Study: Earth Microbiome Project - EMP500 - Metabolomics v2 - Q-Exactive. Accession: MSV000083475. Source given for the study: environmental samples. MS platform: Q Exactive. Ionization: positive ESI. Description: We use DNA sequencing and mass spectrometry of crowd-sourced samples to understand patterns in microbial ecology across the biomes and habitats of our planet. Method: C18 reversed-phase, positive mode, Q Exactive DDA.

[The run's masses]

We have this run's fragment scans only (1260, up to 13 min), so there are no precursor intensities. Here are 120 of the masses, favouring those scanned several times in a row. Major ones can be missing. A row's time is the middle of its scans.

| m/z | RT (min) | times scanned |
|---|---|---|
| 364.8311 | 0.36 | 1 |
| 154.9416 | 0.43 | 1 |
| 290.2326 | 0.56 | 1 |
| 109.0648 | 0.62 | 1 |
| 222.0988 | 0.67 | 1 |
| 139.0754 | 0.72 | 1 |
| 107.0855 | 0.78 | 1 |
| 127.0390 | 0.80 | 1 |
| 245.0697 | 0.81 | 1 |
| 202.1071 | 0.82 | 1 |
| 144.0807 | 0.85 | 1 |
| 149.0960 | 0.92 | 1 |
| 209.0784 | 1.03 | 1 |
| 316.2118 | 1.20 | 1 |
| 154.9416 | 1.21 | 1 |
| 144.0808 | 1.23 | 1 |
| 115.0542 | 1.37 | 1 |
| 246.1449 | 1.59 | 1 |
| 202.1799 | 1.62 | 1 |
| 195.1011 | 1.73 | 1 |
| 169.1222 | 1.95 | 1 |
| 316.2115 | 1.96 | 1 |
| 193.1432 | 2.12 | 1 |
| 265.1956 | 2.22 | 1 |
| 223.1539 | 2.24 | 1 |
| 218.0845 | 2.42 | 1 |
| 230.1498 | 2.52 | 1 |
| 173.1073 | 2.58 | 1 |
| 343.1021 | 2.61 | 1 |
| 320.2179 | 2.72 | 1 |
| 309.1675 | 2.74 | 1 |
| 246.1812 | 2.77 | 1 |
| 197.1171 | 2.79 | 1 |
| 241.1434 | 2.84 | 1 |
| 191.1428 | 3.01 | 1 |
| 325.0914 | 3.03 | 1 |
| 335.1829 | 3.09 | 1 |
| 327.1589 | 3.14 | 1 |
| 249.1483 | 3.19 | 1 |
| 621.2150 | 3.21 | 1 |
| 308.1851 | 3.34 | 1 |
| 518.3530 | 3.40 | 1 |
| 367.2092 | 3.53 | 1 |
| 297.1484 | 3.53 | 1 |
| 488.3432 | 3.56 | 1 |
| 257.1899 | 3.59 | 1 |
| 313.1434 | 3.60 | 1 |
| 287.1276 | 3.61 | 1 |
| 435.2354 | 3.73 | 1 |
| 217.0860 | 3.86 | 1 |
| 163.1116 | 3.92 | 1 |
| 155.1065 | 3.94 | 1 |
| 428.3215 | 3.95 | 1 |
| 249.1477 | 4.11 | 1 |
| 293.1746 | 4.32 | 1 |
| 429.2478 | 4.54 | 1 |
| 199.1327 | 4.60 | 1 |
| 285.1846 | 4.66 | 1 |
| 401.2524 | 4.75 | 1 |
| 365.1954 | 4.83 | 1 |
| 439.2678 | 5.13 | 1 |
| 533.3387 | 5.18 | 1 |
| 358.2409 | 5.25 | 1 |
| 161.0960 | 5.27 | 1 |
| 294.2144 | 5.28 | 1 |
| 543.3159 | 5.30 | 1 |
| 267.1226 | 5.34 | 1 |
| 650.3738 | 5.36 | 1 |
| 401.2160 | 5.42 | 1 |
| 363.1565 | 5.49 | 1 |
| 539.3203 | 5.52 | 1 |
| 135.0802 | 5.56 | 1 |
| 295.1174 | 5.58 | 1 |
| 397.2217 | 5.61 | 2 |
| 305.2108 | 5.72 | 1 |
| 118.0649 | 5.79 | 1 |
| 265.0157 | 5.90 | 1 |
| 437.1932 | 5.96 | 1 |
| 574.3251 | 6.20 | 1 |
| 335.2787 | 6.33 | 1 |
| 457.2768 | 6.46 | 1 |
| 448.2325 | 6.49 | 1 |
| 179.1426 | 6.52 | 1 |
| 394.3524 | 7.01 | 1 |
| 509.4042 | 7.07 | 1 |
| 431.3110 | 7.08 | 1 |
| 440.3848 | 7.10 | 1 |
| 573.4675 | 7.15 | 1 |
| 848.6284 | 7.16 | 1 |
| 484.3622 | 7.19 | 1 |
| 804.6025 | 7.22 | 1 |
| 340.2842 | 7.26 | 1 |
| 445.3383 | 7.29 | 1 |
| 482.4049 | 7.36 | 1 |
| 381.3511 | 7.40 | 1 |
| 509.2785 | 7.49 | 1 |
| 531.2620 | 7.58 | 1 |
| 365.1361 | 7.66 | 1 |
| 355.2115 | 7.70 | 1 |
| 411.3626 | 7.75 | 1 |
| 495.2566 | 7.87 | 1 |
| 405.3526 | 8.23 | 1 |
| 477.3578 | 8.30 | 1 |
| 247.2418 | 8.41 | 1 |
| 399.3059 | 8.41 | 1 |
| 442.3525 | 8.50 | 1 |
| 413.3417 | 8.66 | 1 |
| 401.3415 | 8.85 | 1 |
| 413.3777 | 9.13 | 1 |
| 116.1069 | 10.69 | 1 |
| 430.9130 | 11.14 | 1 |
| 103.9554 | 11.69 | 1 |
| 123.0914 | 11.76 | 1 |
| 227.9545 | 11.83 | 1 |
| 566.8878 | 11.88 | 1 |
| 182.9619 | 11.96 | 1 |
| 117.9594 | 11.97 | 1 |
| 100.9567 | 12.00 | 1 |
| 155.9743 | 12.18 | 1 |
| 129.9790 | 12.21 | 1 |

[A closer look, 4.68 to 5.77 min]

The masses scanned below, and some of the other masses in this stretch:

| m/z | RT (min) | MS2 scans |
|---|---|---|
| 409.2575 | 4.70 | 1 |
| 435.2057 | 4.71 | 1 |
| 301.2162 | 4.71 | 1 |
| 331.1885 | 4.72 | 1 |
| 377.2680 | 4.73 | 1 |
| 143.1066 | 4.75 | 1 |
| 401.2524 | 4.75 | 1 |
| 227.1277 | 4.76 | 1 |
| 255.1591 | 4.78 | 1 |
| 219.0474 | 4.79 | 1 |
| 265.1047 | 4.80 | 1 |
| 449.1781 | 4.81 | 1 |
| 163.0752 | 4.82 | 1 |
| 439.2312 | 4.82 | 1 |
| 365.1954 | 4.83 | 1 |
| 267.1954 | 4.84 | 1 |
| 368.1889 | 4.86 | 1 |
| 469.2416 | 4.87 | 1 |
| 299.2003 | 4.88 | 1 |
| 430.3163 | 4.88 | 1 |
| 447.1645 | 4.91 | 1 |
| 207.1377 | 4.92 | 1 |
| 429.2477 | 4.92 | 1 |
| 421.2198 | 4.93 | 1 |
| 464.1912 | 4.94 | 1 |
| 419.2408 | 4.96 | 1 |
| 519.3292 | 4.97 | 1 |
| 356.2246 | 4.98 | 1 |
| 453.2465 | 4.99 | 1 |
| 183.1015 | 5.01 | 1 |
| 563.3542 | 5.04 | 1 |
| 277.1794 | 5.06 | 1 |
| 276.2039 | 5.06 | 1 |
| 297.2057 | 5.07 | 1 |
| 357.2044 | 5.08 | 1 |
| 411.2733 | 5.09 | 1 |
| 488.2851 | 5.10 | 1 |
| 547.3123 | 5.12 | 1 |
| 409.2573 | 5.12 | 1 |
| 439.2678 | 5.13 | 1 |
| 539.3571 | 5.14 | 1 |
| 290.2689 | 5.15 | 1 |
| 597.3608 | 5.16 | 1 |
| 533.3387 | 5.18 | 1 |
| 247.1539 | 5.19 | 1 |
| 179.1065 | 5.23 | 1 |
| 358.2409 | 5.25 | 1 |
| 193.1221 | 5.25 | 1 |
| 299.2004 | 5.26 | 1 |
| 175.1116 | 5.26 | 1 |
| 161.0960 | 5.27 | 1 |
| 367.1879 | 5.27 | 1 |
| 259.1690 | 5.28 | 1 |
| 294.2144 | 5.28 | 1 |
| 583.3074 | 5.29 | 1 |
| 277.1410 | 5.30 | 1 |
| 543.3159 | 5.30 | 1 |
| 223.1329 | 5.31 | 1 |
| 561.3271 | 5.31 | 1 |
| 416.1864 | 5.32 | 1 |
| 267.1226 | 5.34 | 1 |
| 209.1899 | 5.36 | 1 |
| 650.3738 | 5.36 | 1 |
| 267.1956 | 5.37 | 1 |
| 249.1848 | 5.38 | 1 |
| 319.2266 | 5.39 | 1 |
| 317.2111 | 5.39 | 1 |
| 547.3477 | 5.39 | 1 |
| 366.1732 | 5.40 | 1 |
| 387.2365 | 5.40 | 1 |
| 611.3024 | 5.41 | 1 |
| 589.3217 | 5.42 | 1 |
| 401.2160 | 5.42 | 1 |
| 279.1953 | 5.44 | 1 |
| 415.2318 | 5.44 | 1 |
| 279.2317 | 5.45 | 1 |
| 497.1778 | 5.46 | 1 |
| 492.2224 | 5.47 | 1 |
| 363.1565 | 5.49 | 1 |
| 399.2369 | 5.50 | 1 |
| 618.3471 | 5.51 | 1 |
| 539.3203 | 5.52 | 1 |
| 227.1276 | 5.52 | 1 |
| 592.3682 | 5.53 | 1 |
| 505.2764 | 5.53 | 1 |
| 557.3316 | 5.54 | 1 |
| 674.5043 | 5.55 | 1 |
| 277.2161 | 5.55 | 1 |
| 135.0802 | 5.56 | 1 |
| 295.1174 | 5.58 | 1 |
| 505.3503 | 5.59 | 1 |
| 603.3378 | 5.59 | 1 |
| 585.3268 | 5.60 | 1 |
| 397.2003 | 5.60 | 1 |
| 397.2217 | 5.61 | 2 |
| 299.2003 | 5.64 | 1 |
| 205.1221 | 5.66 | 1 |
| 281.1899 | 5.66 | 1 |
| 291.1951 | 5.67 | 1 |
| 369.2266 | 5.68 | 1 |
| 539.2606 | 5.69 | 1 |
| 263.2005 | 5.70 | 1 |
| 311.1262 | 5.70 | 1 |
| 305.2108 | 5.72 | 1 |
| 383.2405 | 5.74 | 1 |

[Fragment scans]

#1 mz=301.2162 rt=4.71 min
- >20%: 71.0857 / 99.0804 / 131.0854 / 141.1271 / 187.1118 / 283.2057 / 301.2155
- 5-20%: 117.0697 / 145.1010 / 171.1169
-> Composition C20H29O2+; not identified further. Confidence 0.99.
Peak formulas, by exact mass:
  m/z 301.2155 precursor
  m/z 283.2057 C20H27O+
  m/z 187.1118 C13H15O+
  m/z 171.1169 C13H15+
  m/z 145.1010 C11H13+
  m/z 141.1271 C9H17O+
  m/z 131.0854 C10H11+
  m/z 117.0697 C9H9+
  m/z 99.0804 C6H11O+
  m/z 71.0857 C5H11+

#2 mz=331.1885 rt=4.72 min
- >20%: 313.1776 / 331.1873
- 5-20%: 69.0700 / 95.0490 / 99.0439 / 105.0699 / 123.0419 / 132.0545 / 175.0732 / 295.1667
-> Composition C18H28NaO4+; not identified further. Another ion of the same compound would help confirm this. Confidence 0.91.
Peak formulas, by exact mass:
  m/z 331.1873 precursor
  m/z 313.1776 C18H26NaO3+
  m/z 175.0732 C9H12NaO2+
  m/z 123.0419 C5H8NaO2+
  m/z 105.0699 C8H9+
  m/z 99.0439 C5H7O2+
  m/z 95.0490 C6H7O+
  m/z 69.0700 C5H9+

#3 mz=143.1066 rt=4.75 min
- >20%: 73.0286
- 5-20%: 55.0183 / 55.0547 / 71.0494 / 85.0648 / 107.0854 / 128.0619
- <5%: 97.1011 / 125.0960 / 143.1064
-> Composition C8H15O2+; not identified further. Confidence 1.00.
Peak formulas, by exact mass:
  m/z 143.1064 precursor
  m/z 125.0960 C8H13O+
  m/z 107.0854 C8H11+
  m/z 85.0648 C5H9O+
  m/z 73.0286 C3H5O2+
  m/z 71.0494 C4H7O+
  m/z 55.0547 C4H7+
  m/z 55.0183 C3H3O+

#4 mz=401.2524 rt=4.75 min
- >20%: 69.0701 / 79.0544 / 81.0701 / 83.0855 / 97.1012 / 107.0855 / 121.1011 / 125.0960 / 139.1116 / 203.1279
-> Ion C21H37O7+, likely [M+H]+ of C21H36O7; structure open. Confidence 0.77.
Peak formulas, by exact mass:
  m/z 203.1279 C10H19O4+
  m/z 139.1116 C9H15O+
  m/z 125.0960 C8H13O+
  m/z 121.1011 C9H13+
  m/z 107.0855 C8H11+
  m/z 97.1012 C7H13+
  m/z 83.0855 C6H11+
  m/z 81.0701 C6H9+
  m/z 79.0544 C6H7+
  m/z 69.0701 C5H9+
Ranked candidates for C21H36O7 [M+H]+:
  Bonactin, CCC(O)CC1CCC(C(C)C(=O)OC(C)CC2CCC(C(C)C(=O)O)O2)O1: 0.10
  none of these: 0.90

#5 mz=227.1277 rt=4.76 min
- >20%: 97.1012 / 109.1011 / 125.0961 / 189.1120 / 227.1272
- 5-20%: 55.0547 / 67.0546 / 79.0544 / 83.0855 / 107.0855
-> Composition C12H19O4+; not identified further. Confidence 1.00.
Peak formulas, by exact mass:
  m/z 227.1272 precursor
  m/z 189.1120 C9H17O4+
  m/z 125.0961 C8H13O+
  m/z 109.1011 C8H13+
  m/z 107.0855 C8H11+
  m/z 97.1012 C7H13+
  m/z 83.0855 C6H11+
  m/z 79.0544 C6H7+
  m/z 67.0546 C5H7+
  m/z 55.0547 C4H7+

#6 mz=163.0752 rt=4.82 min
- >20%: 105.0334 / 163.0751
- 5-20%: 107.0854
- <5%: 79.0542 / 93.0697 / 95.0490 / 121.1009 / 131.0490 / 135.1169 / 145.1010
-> Composition C10H11O2+; not identified further. Confidence 1.00.
Peak formulas, by exact mass:
  m/z 163.0751 precursor
  m/z 107.0854 C8H11+
  m/z 105.0334 C7H5O+

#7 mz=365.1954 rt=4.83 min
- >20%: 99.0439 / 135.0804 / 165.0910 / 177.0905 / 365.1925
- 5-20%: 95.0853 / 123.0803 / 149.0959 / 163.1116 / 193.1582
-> Tentative composition C20H29O6+. Another ion of the same compound would help confirm this. Confidence 0.89.
Peak formulas, by exact mass:
  m/z 365.1925 precursor
  m/z 193.1582 C13H21O+
  m/z 177.0905 C11H13O2+
  m/z 165.0910 C10H13O2+
  m/z 163.1116 C11H15O+
  m/z 149.0959 C10H13O+
  m/z 135.0804 C9H11O+
  m/z 123.0803 C8H11O+
  m/z 99.0439 C5H7O2+
  m/z 95.0853 C7H11+

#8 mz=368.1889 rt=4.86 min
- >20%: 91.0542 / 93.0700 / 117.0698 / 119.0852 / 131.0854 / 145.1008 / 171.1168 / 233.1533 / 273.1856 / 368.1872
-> Composition C19H30NO4S+; not identified further. Confidence 0.97.
Peak formulas, by exact mass:
  m/z 368.1872 precursor
  m/z 273.1856 C18H25O2+
  m/z 233.1533 C15H21O2+
  m/z 171.1168 C13H15+
  m/z 145.1008 C11H13+
  m/z 131.0854 C10H11+
  m/z 119.0852 C9H11+
  m/z 117.0698 C9H9+
  m/z 93.0700 C7H9+
  m/z 91.0542 C7H7+

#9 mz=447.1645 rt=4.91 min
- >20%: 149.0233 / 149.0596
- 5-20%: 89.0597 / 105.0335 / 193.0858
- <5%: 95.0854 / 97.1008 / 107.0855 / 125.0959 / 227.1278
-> Composition C23H27O9+; not identified further. Confidence 0.96.
Peak formulas, by exact mass:
  m/z 193.0858 C11H13O3+
  m/z 149.0596 C9H9O2+
  m/z 149.0233 C8H5O3+
  m/z 105.0335 C7H5O+
  m/z 89.0597 C4H9O2+

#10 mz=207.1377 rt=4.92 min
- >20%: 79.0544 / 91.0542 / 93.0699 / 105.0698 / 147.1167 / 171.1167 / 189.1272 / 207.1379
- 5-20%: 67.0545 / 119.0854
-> Composition C13H19O2+; not identified further. Confidence 1.00.
Peak formulas, by exact mass:
  m/z 207.1379 precursor
  m/z 189.1272 C13H17O+
  m/z 171.1167 C13H15+
  m/z 147.1167 C11H15+
  m/z 119.0854 C9H11+
  m/z 105.0698 C8H9+
  m/z 93.0699 C7H9+
  m/z 91.0542 C7H7+
  m/z 79.0544 C6H7+
  m/z 67.0545 C5H7+

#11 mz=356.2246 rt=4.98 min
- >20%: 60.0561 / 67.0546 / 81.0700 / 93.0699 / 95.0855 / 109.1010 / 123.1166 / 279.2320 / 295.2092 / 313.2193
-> Composition C19H34NO3S+; not identified further. Confidence 0.97.
Peak formulas, by exact mass:
  m/z 313.2193 C18H33O2S+
  m/z 295.2092 C18H31OS+
  m/z 279.2320 C18H31O2+
  m/z 123.1166 C9H15+
  m/z 109.1010 C8H13+
  m/z 95.0855 C7H11+
  m/z 93.0699 C7H9+
  m/z 81.0700 C6H9+
  m/z 67.0546 C5H7+

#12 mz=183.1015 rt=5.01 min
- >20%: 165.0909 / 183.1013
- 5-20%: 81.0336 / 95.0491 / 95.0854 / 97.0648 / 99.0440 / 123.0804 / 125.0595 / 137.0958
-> Composition C10H15O3+; not identified further. Confidence 1.00.
Peak formulas, by exact mass:
  m/z 183.1013 precursor
  m/z 165.0909 C10H13O2+
  m/z 137.0958 C9H13O+
  m/z 125.0595 C7H9O2+
  m/z 123.0804 C8H11O+
  m/z 99.0440 C5H7O2+
  m/z 97.0648 C6H9O+
  m/z 95.0854 C7H11+
  m/z 95.0491 C6H7O+
  m/z 81.0336 C5H5O+

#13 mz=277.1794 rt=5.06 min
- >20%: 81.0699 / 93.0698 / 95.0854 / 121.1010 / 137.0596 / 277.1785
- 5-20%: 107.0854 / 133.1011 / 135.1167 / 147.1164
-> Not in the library, but it fragments like 4,4a-Dimethyl-6-prop-1-en-2-yl-1,3,4,5,6,7-hexahydronaphthalen-2-one (C=C(C)C1CC=C2CC(=O)CC(C)C2(C)C1) offset by +58.0055 = +C2H2O2. Formula C17H24O3, [M+H]+. Treat the relationship as a lead only.
Peak formulas, by exact mass:
  m/z 277.1785 precursor
  m/z 137.0596 C8H9O2+
  m/z 135.1167 C10H15+
  m/z 133.1011 C10H13+
  m/z 121.1010 C9H13+
  m/z 107.0854 C8H11+
  m/z 95.0854 C7H11+
  m/z 93.0698 C7H9+
  m/z 81.0699 C6H9+

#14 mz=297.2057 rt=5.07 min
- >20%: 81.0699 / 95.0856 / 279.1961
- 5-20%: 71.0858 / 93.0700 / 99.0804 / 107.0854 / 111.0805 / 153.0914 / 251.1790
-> Ion C17H29O4+, likely [M+H]+ of C17H28O4; structure open. Confidence 0.76.
Peak formulas, by exact mass:
  m/z 279.1961 C17H27O3+
  m/z 153.0914 C9H13O2+
  m/z 111.0805 C7H11O+
  m/z 107.0854 C8H11+
  m/z 99.0804 C6H11O+
  m/z 95.0856 C7H11+
  m/z 93.0700 C7H9+
  m/z 81.0699 C6H9+
  m/z 71.0858 C5H11+

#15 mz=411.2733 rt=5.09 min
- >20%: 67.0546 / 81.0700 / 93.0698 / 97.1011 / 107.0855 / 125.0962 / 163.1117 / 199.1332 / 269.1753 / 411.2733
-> Ion C23H39O6+, likely [M+H]+ of C23H38O6; structure open. Confidence 0.75.
Peak formulas, by exact mass:
  m/z 411.2733 precursor
  m/z 269.1753 C15H25O4+
  m/z 199.1332 C11H19O3+
  m/z 163.1117 C11H15O+
  m/z 125.0962 C8H13O+
  m/z 107.0855 C8H11+
  m/z 97.1011 C7H13+
  m/z 93.0698 C7H9+
  m/z 81.0700 C6H9+
  m/z 67.0546 C5H7+

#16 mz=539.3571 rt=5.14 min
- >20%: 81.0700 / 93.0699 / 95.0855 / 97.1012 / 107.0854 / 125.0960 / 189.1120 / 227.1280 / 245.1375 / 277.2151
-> Tentative composition C30H51O8+. Confidence 0.88.
Peak formulas, by exact mass:
  m/z 277.2151 C18H29O2+
  m/z 245.1375 C12H21O5+
  m/z 227.1280 C12H19O4+
  m/z 189.1120 C9H17O4+
  m/z 125.0960 C8H13O+
  m/z 107.0854 C8H11+
  m/z 97.1012 C7H13+
  m/z 95.0855 C7H11+
  m/z 93.0699 C7H9+
  m/z 81.0700 C6H9+

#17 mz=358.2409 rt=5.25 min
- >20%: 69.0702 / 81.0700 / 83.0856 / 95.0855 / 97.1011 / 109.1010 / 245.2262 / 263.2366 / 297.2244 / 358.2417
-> Level 4: C19H35NO3S | [M+H]+.
Peak formulas, by exact mass:
  m/z 358.2417 precursor
  m/z 297.2244 C18H33OS+
  m/z 263.2366 C18H31O+
  m/z 245.2262 C18H29+
  m/z 109.1010 C8H13+
  m/z 97.1011 C7H13+
  m/z 95.0855 C7H11+
  m/z 83.0856 C6H11+
  m/z 81.0700 C6H9+
  m/z 69.0702 C5H9+

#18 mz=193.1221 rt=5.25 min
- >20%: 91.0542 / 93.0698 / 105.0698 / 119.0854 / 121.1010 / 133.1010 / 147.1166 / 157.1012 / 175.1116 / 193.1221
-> Composition C12H17O2+; not identified further. Confidence 1.00.
Peak formulas, by exact mass:
  m/z 193.1221 precursor
  m/z 175.1116 C12H15O+
  m/z 157.1012 C12H13+
  m/z 147.1166 C11H15+
  m/z 133.1010 C10H13+
  m/z 121.1010 C9H13+
  m/z 119.0854 C9H11+
  m/z 105.0698 C8H9+
  m/z 93.0698 C7H9+
  m/z 91.0542 C7H7+

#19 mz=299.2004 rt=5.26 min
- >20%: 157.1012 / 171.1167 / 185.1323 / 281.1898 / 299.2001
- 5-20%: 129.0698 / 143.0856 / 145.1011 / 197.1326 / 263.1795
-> Composition C20H27O2+; not identified further. Confidence 1.00.
Peak formulas, by exact mass:
  m/z 299.2001 precursor
  m/z 281.1898 C20H25O+
  m/z 263.1795 C20H23+
  m/z 197.1326 C15H17+
  m/z 185.1323 C14H17+
  m/z 171.1167 C13H15+
  m/z 157.1012 C12H13+
  m/z 145.1011 C11H13+
  m/z 143.0856 C11H11+
  m/z 129.0698 C10H9+

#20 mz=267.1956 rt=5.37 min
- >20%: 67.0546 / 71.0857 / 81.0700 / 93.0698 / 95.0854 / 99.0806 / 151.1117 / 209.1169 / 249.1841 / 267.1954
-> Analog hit: FA 18:3;O2 | [M+H-H2O]+ | delta -26.0157 | -C2H2. Ion formula C16H27O3+. The formula is firmer than the structure.
Peak formulas, by exact mass:
  m/z 267.1954 precursor
  m/z 249.1841 C16H25O2+
  m/z 151.1117 C10H15O+
  m/z 99.0806 C6H11O+
  m/z 95.0854 C7H11+
  m/z 93.0698 C7H9+
  m/z 81.0700 C6H9+
  m/z 71.0857 C5H11+
  m/z 67.0546 C5H7+

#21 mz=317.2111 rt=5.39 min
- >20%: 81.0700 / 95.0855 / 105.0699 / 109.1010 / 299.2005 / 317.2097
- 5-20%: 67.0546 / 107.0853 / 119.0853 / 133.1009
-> Composition C20H29O3+; not identified further. Confidence 1.00.
Peak formulas, by exact mass:
  m/z 317.2097 precursor
  m/z 299.2005 C20H27O2+
  m/z 133.1009 C10H13+
  m/z 119.0853 C9H11+
  m/z 109.1010 C8H13+
  m/z 107.0853 C8H11+
  m/z 105.0699 C8H9+
  m/z 95.0855 C7H11+
  m/z 81.0700 C6H9+
  m/z 67.0546 C5H7+
Ranked candidates for C20H28O3 [M+H]+:
  hydroxyretinoate, CC(C=CC1=C(C)C(O)CCC1(C)C)=CC=CC(C)=CC(=O)O: 0.17
  CC(C)c1ccc2c(c1)C(O)CC1C(C)(C(=O)O)CCCC21C: 0.07
  CCC=CC=COC=CC=CCC=CCC=CCCCC(=O)O: 0.07
  CCC=CCC=CC=CC=CC1OC(=O)CCCC=CCC1O: 0.06
  none of these: 0.63

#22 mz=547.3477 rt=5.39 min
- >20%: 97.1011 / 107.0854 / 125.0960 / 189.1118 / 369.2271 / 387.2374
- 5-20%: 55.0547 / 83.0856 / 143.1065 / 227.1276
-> Ion C28H51O10+, likely [M+H]+ of C28H50O10; structure open. Confidence 0.83.
Peak formulas, by exact mass:
  m/z 387.2374 C20H35O7+
  m/z 369.2271 C20H33O6+
  m/z 227.1276 C12H19O4+
  m/z 189.1118 C9H17O4+
  m/z 143.1065 C8H15O2+
  m/z 125.0960 C8H13O+
  m/z 107.0854 C8H11+
  m/z 97.1011 C7H13+
  m/z 83.0856 C6H11+
  m/z 55.0547 C4H7+

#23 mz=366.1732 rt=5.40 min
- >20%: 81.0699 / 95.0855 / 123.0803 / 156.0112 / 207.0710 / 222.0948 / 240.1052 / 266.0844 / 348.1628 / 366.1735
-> Ion C19H28NO4S+, likely [M+H]+ of C19H27NO4S; structure open. Confidence 0.84.
Peak formulas, by exact mass:
  m/z 366.1735 precursor
  m/z 348.1628 C19H26NO3S+
  m/z 266.0844 C13H16NO3S+
  m/z 240.1052 C12H18NO2S+
  m/z 222.0948 C12H16NOS+
  m/z 207.0710 C11H13NOS+•
  m/z 156.0112 C6H6NO2S+
  m/z 123.0803 C8H11O+
  m/z 95.0855 C7H11+
  m/z 81.0699 C6H9+

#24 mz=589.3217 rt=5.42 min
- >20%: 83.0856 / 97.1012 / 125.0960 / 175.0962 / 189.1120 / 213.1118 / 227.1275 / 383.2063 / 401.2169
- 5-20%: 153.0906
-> Composition C29H49O12+; not identified further. Confidence 1.00.
Peak formulas, by exact mass:
  m/z 401.2169 C20H33O8+
  m/z 383.2063 C20H31O7+
  m/z 227.1275 C12H19O4+
  m/z 213.1118 C11H17O4+
  m/z 189.1120 C9H17O4+
  m/z 175.0962 C8H15O4+
  m/z 153.0906 C9H13O2+
  m/z 125.0960 C8H13O+
  m/z 97.1012 C7H13+
  m/z 83.0856 C6H11+

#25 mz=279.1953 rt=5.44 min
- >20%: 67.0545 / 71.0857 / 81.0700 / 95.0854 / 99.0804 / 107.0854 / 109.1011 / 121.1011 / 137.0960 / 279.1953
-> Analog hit: FA 18:3;O | [M+H]+ | delta -16.0313 | -CH4. That gives C17H26O3 ([M+H]+). The link is tentative.
Peak formulas, by exact mass:
  m/z 279.1953 precursor
  m/z 137.0960 C9H13O+
  m/z 121.1011 C9H13+
  m/z 109.1011 C8H13+
  m/z 107.0854 C8H11+
  m/z 99.0804 C6H11O+
  m/z 95.0854 C7H11+
  m/z 81.0700 C6H9+
  m/z 71.0857 C5H11+
  m/z 67.0545 C5H7+

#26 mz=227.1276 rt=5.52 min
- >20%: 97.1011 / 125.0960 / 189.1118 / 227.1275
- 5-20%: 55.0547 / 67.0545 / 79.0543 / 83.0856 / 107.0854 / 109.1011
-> Composition C12H19O4+; not identified further. Confidence 1.00.
Peak formulas, by exact mass:
  m/z 227.1275 precursor
  m/z 189.1118 C9H17O4+
  m/z 125.0960 C8H13O+
  m/z 109.1011 C8H13+
  m/z 107.0854 C8H11+
  m/z 97.1011 C7H13+
  m/z 83.0856 C6H11+
  m/z 79.0543 C6H7+
  m/z 67.0545 C5H7+
  m/z 55.0547 C4H7+

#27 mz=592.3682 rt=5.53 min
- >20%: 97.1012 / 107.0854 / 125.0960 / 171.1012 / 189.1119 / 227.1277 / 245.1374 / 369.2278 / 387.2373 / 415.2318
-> Ion C29H54NO11+, likely [M+NH4]+ of C29H50O11; structure open. Confidence 0.99.
Peak formulas, by exact mass:
  m/z 415.2318 C21H35O8+
  m/z 387.2373 C20H35O7+
  m/z 369.2278 C20H33O6+
  m/z 245.1374 C12H21O5+
  m/z 227.1277 C12H19O4+
  m/z 189.1119 C9H17O4+
  m/z 171.1012 C9H15O3+
  m/z 125.0960 C8H13O+
  m/z 107.0854 C8H11+
  m/z 97.1012 C7H13+

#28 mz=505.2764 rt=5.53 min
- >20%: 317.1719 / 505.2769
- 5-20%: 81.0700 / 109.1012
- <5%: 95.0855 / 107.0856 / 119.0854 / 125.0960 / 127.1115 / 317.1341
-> Ion C26H42NaO8+, likely [M+Na]+ of C26H42O8; structure open. Confidence 0.93.
Peak formulas, by exact mass:
  m/z 505.2769 precursor
  m/z 317.1719 C17H26NaO4+
  m/z 125.0960 C8H13O+
  m/z 119.0854 C9H11+
  m/z 109.1012 C8H13+
  m/z 107.0856 C8H11+
  m/z 95.0855 C7H11+
  m/z 81.0700 C6H9+

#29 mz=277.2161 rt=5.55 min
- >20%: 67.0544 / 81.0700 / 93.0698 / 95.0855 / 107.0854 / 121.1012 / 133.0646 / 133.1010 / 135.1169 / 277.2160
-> Composition C18H29O2+; not identified further. Confidence 1.00.
Peak formulas, by exact mass:
  m/z 277.2160 precursor
  m/z 135.1169 C10H15+
  m/z 133.1010 C10H13+
  m/z 133.0646 C9H9O+
  m/z 121.1012 C9H13+
  m/z 107.0854 C8H11+
  m/z 95.0855 C7H11+
  m/z 93.0698 C7H9+
  m/z 81.0700 C6H9+
  m/z 67.0544 C5H7+

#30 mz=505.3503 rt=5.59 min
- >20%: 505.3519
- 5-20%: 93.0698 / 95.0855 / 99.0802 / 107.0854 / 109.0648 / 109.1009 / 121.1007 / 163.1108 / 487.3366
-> Tentative composition C30H49O6+. Another ion of the same compound would help confirm this. Confidence 0.86.
Peak formulas, by exact mass:
  m/z 505.3519 precursor
  m/z 163.1108 C11H15O+
  m/z 121.1007 C9H13+
  m/z 109.1009 C8H13+
  m/z 109.0648 C7H9O+
  m/z 107.0854 C8H11+
  m/z 99.0802 C6H11O+
  m/z 95.0855 C7H11+
  m/z 93.0698 C7H9+

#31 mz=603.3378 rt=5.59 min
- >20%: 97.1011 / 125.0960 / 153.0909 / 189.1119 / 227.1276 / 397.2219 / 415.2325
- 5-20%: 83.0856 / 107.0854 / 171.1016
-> Tentative composition C30H51O12+.
Peak formulas, by exact mass:
  m/z 415.2325 C21H35O8+
  m/z 397.2219 C21H33O7+
  m/z 227.1276 C12H19O4+
  m/z 189.1119 C9H17O4+
  m/z 171.1016 C9H15O3+
  m/z 153.0909 C9H13O2+
  m/z 125.0960 C8H13O+
  m/z 107.0854 C8H11+
  m/z 97.1011 C7H13+
  m/z 83.0856 C6H11+

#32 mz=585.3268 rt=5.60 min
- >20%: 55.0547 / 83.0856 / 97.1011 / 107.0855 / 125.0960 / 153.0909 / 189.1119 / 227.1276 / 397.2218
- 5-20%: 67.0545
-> Tentative composition C30H49O11+. Confidence 0.88.
Peak formulas, by exact mass:
  m/z 397.2218 C21H33O7+
  m/z 227.1276 C12H19O4+
  m/z 189.1119 C9H17O4+
  m/z 153.0909 C9H13O2+
  m/z 125.0960 C8H13O+
  m/z 107.0855 C8H11+
  m/z 97.1011 C7H13+
  m/z 83.0856 C6H11+
  m/z 67.0545 C5H7+
  m/z 55.0547 C4H7+

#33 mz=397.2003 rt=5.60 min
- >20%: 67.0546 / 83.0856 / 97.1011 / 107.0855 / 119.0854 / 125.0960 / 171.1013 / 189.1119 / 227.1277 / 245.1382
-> Composition C24H29O5+; not identified further. This scan alone may not settle the call. Confidence 0.94.
Peak formulas, by exact mass:
  m/z 245.1382 C12H21O5+
  m/z 227.1277 C12H19O4+
  m/z 189.1119 C9H17O4+
  m/z 171.1013 C9H15O3+
  m/z 125.0960 C8H13O+
  m/z 119.0854 C9H11+
  m/z 107.0855 C8H11+
  m/z 97.1011 C7H13+
  m/z 83.0856 C6H11+
  m/z 67.0546 C5H7+
Ranked candidates for C24H30O6 [M+H-H2O]+:
  Dimethyldibenzylidene sorbitol, Cc1ccc(C2OC3COC(c4ccc(C)c(C)c4)OC3C(C(O)CO)O2)cc1C: 0.17
  Cc1ccc(C)c(C2OC3COC(c4cc(C)ccc4C)OC3C(C(O)CO)O2)c1: 0.06
  none of these: 0.77

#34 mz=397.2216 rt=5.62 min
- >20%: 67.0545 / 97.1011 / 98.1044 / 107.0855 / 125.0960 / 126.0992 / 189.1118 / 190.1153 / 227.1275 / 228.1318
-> Tentative composition C21H33O7+. Confidence 0.77.
Peak formulas, by exact mass:
  m/z 227.1275 C12H19O4+
  m/z 189.1118 C9H17O4+
  m/z 125.0960 C8H13O+
  m/z 107.0855 C8H11+
  m/z 97.1011 C7H13+
  m/z 67.0545 C5H7+

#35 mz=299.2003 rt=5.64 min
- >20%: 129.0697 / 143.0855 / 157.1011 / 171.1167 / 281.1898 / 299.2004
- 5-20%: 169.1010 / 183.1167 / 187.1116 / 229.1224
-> Composition C20H27O2+; not identified further. Confidence 1.00.
Peak formulas, by exact mass:
  m/z 299.2004 precursor
  m/z 281.1898 C20H25O+
  m/z 229.1224 C15H17O2+
  m/z 187.1116 C13H15O+
  m/z 183.1167 C14H15+
  m/z 171.1167 C13H15+
  m/z 169.1010 C13H13+
  m/z 157.1011 C12H13+
  m/z 143.0855 C11H11+
  m/z 129.0697 C10H9+

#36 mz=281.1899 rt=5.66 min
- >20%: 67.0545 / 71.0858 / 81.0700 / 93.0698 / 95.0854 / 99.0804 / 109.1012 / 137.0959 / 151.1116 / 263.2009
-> Composition C20H25O+; not identified further. This scan alone may not settle the call. Confidence 0.97.
Peak formulas, by exact mass:
  m/z 151.1116 C10H15O+
  m/z 137.0959 C9H13O+
  m/z 109.1012 C8H13+
  m/z 99.0804 C6H11O+
  m/z 95.0854 C7H11+
  m/z 93.0698 C7H9+
  m/z 81.0700 C6H9+
  m/z 71.0858 C5H11+
  m/z 67.0545 C5H7+

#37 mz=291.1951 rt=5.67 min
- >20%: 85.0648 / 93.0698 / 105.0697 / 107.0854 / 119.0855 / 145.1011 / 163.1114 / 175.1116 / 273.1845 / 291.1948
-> Composition C18H27O3+; not identified further. Confidence 1.00.
Peak formulas, by exact mass:
  m/z 291.1948 precursor
  m/z 273.1845 C18H25O2+
  m/z 175.1116 C12H15O+
  m/z 163.1114 C11H15O+
  m/z 145.1011 C11H13+
  m/z 119.0855 C9H11+
  m/z 107.0854 C8H11+
  m/z 105.0697 C8H9+
  m/z 93.0698 C7H9+
  m/z 85.0648 C5H9O+
Ranked candidates:
  6-[2-oxo-5-(3-oxohept-1-enyl)cyclopentyl]hexanoic acid, CCCCC(=O)C=CC1CCC(=O)C1CCCCCC(=O)O as [M+H-H2O]+: 0.07
  CCC=CCC1C(=O)C=CC1=CCCCCCCC(=O)O as [M+H]+: 0.03
  none of these: 0.90

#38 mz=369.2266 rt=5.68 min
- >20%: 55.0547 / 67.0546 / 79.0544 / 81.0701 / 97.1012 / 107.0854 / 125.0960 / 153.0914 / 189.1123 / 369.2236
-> Candidate ion formulas, none certain: C20H33O6+, score 0.86. If C20H33O6+: fragment formulas: 189.1123 C9H17O4+, 153.0914 C9H13O2+, 125.0960 C8H13O+, 107.0854 C8H11+, 97.1012 C7H13+, 81.0701 C6H9+, 79.0544 C6H7+, 67.0546 C5H7+, 55.0547 C4H7+. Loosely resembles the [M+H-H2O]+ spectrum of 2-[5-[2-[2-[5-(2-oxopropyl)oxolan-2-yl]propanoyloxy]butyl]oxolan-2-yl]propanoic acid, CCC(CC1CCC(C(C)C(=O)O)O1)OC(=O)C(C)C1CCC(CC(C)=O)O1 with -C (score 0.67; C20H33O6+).

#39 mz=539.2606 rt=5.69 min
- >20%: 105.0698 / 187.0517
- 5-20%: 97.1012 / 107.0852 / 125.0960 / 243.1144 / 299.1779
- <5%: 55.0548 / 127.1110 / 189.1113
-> By mass alone: 125.0960 C8H13O+, 107.0852 C8H11+, 105.0698 C8H9+, 97.1012 C7H13+.

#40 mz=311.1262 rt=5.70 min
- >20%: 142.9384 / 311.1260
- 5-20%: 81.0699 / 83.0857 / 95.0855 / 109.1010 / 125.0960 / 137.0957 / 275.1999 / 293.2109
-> By mass alone: 137.0957 C9H13O+, 125.0960 C8H13O+, 109.1010 C8H13+, 95.0855 C7H11+, 83.0857 C6H11+, 81.0699 C6H9+.

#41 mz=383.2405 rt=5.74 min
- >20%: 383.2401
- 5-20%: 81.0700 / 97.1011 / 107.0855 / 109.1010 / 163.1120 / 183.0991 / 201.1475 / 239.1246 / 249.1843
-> Ion C19H36NaO6+, likely [M+Na]+ of C19H36O6; structure open. Confidence 0.76.
Peak formulas, by exact mass:
  m/z 383.2401 precursor
  m/z 249.1843 C16H25O2+
  m/z 239.1246 C11H20NaO4+
  m/z 201.1475 C11H21O3+
  m/z 183.0991 C8H16NaO3+
  m/z 163.1120 C11H15O+
  m/z 109.1010 C8H13+
  m/z 107.0855 C8H11+
  m/z 97.1011 C7H13+
  m/z 81.0700 C6H9+

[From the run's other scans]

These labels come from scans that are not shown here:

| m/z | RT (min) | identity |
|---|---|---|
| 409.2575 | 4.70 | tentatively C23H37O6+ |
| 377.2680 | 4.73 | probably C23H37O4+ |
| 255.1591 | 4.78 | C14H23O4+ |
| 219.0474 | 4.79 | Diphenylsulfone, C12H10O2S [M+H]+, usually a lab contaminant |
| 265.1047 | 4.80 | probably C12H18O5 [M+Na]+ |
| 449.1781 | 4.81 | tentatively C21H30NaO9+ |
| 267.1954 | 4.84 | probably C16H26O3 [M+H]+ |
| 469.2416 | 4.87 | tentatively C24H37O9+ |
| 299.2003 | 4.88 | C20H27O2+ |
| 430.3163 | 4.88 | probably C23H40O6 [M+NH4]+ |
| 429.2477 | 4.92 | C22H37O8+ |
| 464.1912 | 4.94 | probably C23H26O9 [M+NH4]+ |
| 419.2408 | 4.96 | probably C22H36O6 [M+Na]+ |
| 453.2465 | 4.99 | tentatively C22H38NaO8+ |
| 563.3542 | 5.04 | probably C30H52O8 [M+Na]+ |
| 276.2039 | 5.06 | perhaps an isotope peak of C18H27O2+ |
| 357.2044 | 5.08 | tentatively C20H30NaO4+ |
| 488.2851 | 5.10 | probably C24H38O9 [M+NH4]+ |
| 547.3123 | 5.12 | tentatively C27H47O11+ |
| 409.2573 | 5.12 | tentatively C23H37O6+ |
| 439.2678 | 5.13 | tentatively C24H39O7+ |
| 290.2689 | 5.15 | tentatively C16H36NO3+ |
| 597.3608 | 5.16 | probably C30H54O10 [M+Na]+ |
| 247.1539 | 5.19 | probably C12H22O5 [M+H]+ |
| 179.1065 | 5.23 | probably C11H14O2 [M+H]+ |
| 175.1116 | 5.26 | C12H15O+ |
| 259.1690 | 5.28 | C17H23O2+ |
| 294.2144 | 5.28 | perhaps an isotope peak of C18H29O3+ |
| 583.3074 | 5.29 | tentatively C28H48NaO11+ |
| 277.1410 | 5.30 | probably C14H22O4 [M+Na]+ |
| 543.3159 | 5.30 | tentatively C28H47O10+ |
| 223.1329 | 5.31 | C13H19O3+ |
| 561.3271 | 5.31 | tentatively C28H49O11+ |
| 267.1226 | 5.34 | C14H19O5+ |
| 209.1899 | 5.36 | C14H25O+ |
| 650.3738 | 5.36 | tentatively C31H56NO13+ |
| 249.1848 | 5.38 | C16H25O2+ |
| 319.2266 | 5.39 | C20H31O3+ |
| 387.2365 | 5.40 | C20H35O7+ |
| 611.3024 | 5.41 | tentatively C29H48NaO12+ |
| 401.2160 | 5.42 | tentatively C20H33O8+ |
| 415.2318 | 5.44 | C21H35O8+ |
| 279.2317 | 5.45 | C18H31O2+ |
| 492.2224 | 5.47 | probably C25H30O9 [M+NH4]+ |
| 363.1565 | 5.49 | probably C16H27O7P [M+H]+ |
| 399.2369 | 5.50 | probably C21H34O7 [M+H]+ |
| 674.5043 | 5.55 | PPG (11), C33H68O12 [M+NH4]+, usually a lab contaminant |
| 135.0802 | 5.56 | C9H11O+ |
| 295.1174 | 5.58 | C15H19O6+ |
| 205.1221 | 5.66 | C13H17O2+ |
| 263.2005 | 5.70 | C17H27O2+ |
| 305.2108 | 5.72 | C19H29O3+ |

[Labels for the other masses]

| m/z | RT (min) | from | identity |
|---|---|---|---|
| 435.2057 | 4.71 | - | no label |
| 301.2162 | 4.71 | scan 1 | C20H29O2+ |
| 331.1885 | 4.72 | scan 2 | probably C18H28NaO4+ |
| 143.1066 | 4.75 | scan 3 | C8H15O2+ |
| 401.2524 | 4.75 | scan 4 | probably C21H36O7 [M+H]+ |
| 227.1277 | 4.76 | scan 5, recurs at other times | C12H19O4+ (perhaps background, or a peak's tail) |
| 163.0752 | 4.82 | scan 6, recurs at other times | C10H11O2+ (perhaps background, or a peak's tail) |
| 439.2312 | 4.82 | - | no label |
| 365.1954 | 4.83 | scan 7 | tentatively C20H29O6+ |
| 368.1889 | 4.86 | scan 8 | C19H30NO4S+ |
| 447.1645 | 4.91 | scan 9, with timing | probably [M+H]+ of the molecule that gives 464.1912 (C23H26O9) |
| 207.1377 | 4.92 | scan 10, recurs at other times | C13H19O2+ (perhaps background, or a peak's tail) |
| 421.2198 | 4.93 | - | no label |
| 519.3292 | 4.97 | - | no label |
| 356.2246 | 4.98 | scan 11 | C19H34NO3S+ |
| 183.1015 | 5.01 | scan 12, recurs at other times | C10H15O3+ (perhaps background, or a peak's tail) |
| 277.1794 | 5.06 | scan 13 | probably C17H24O3 [M+H]+ |
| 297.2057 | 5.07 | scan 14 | probably C17H28O4 [M+H]+ |
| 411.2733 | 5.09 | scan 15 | probably C23H38O6 [M+H]+ |
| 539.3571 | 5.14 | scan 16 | tentatively C30H51O8+ |
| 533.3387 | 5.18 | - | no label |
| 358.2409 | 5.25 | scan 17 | probably C19H35NO3S [M+H]+ |
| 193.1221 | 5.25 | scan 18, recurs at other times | C12H17O2+ (perhaps background, or a peak's tail) |
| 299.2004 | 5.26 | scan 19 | C20H27O2+ |
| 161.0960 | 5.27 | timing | probably [M+H-H2O]+ of the molecule that gives 179.1065 (C11H14O2) |
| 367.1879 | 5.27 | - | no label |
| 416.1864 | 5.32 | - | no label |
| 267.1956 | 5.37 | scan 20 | C16H27O3+ |
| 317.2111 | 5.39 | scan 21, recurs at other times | C20H29O3+ (perhaps background, or a peak's tail) |
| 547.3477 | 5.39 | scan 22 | probably C28H50O10 [M+H]+ |
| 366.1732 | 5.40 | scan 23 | probably C19H27NO4S [M+H]+ |
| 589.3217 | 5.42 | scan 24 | C29H49O12+ |
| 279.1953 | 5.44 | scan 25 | probably C17H26O3 [M+H]+ |
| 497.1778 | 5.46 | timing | probably [M+Na]+ of the molecule that gives 492.2224 (C25H30O9) |
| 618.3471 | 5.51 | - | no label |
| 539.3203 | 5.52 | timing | probably [M+H-2H2O]+ of the molecule that gives 592.3682 (C29H50O11) |
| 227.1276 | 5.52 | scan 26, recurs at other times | C12H19O4+ (perhaps background, or a peak's tail) |
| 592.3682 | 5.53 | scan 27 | probably C29H50O11 [M+NH4]+ |
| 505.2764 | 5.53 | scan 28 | probably C26H42O8 [M+Na]+ |
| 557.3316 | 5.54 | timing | probably [M+H-H2O]+ of the molecule that gives 592.3682 (C29H50O11) |
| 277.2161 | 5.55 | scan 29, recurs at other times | C18H29O2+ (perhaps background, or a peak's tail) |
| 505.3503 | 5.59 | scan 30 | tentatively C30H49O6+ |
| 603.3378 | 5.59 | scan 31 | tentatively C30H51O12+ |
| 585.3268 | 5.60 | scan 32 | tentatively C30H49O11+ |
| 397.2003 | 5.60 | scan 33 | probably C24H29O5+ |
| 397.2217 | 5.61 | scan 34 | tentatively C21H33O7+ |
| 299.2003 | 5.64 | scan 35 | C20H27O2+ |
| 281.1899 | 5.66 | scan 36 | probably C20H25O+ |
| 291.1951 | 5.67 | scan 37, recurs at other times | C18H27O3+ (perhaps background, or a peak's tail) |
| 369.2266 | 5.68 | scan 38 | no label |
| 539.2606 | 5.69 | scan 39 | no label |
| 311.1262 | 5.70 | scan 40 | no label |
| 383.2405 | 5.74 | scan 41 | probably C19H36O6 [M+Na]+ |

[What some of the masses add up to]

- At 4.94 min, 2 masses probably come from one molecule, C23H26O9: 464.1912 [M+NH4]+ and 447.1645 [M+H]+.
- At 5.23 min, 2 masses probably come from one molecule, C11H14O2: 179.1065 [M+H]+ and 161.0960 [M+H-H2O]+.
- At 5.47 min, 2 masses probably come from one molecule, C25H30O9: 492.2224 [M+NH4]+ and 497.1778 [M+Na]+.
- At 5.53 min, 3 masses probably come from one molecule, C29H50O11: 592.3682 [M+NH4]+, 557.3316 [M+H-H2O]+ and 539.3203 [M+H-2H2O]+.